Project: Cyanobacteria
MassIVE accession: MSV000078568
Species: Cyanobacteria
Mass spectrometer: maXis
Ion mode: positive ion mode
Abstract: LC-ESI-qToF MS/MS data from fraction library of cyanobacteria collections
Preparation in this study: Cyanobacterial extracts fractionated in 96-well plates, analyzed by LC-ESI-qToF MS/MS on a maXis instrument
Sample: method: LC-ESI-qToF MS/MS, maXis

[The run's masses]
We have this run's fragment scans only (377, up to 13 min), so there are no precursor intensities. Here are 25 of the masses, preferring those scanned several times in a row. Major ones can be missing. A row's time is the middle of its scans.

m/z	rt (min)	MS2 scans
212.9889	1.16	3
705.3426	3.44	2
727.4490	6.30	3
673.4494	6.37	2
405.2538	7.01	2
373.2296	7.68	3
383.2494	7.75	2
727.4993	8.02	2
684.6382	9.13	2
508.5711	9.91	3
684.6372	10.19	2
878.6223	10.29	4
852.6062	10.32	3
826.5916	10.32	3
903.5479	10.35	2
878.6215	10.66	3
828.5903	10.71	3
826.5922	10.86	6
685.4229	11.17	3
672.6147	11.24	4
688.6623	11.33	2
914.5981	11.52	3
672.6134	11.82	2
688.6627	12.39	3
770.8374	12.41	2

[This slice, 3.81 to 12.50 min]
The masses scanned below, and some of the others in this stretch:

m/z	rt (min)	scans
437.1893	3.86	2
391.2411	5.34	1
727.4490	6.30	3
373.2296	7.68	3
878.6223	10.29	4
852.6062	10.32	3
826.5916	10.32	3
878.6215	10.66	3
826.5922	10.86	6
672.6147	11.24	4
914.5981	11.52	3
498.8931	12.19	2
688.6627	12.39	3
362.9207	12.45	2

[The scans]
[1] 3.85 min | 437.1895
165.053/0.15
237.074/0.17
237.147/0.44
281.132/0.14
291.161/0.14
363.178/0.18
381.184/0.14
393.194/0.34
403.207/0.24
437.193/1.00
Best ion formula, uncertain: C24H30NaO6+. Another ion of the same compound would help confirm this.

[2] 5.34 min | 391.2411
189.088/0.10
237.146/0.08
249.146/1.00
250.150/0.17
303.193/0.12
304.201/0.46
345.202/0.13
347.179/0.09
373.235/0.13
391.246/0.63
Carboprost, CCCCCC(C)(O)C=CC1C(O)CC(O)C1CC=CCCCC(=O)O or a close isomer (C21H36O5, [M+Na]+).
Candidates for C21H36O5 [M+Na]+, with the chance of each: Carboprost, CCCCCC(C)(O)C=CC1C(O)CC(O)C1CC=CCCCC(=O)O: 0.11; other: 0.89
Assigned peaks: m/z 189.088 C10H14NaO2+; m/z 345.202 C19H30NaO4+ (C2H6O lost); m/z 347.179 C18H28NaO5+ (C3H8 lost); m/z 373.235 C21H34NaO4+ (H2O lost); m/z 391.246 C21H36NaO5+ precursor

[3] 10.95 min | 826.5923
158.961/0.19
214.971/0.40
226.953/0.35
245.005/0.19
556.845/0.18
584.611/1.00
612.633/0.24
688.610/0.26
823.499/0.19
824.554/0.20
Best ion formula, uncertain: C44H86NNaO9P+. Another ion of the same compound would help confirm this.

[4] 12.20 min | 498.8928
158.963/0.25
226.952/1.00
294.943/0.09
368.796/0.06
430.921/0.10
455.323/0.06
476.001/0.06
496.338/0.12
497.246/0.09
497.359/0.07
Reads as inorganic or metal-containing ion. This scan alone may not settle the call.

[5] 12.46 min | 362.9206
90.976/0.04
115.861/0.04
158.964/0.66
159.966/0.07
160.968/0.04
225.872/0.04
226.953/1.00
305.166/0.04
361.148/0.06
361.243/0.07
Reads as inorganic or metal-containing ion.

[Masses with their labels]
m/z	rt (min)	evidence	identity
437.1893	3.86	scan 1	tentatively C24H30NaO6+
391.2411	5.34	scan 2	Carboprost or an isomer, C21H36O5 [M+Na]+
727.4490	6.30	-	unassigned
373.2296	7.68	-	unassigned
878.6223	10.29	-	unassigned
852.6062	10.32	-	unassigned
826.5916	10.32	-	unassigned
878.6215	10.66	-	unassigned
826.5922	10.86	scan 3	tentatively C44H86NNaO9P+
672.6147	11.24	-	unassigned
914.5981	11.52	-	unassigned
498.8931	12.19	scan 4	probably an inorganic or metal-containing ion
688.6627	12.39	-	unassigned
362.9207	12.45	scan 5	probably an inorganic or metal-containing ion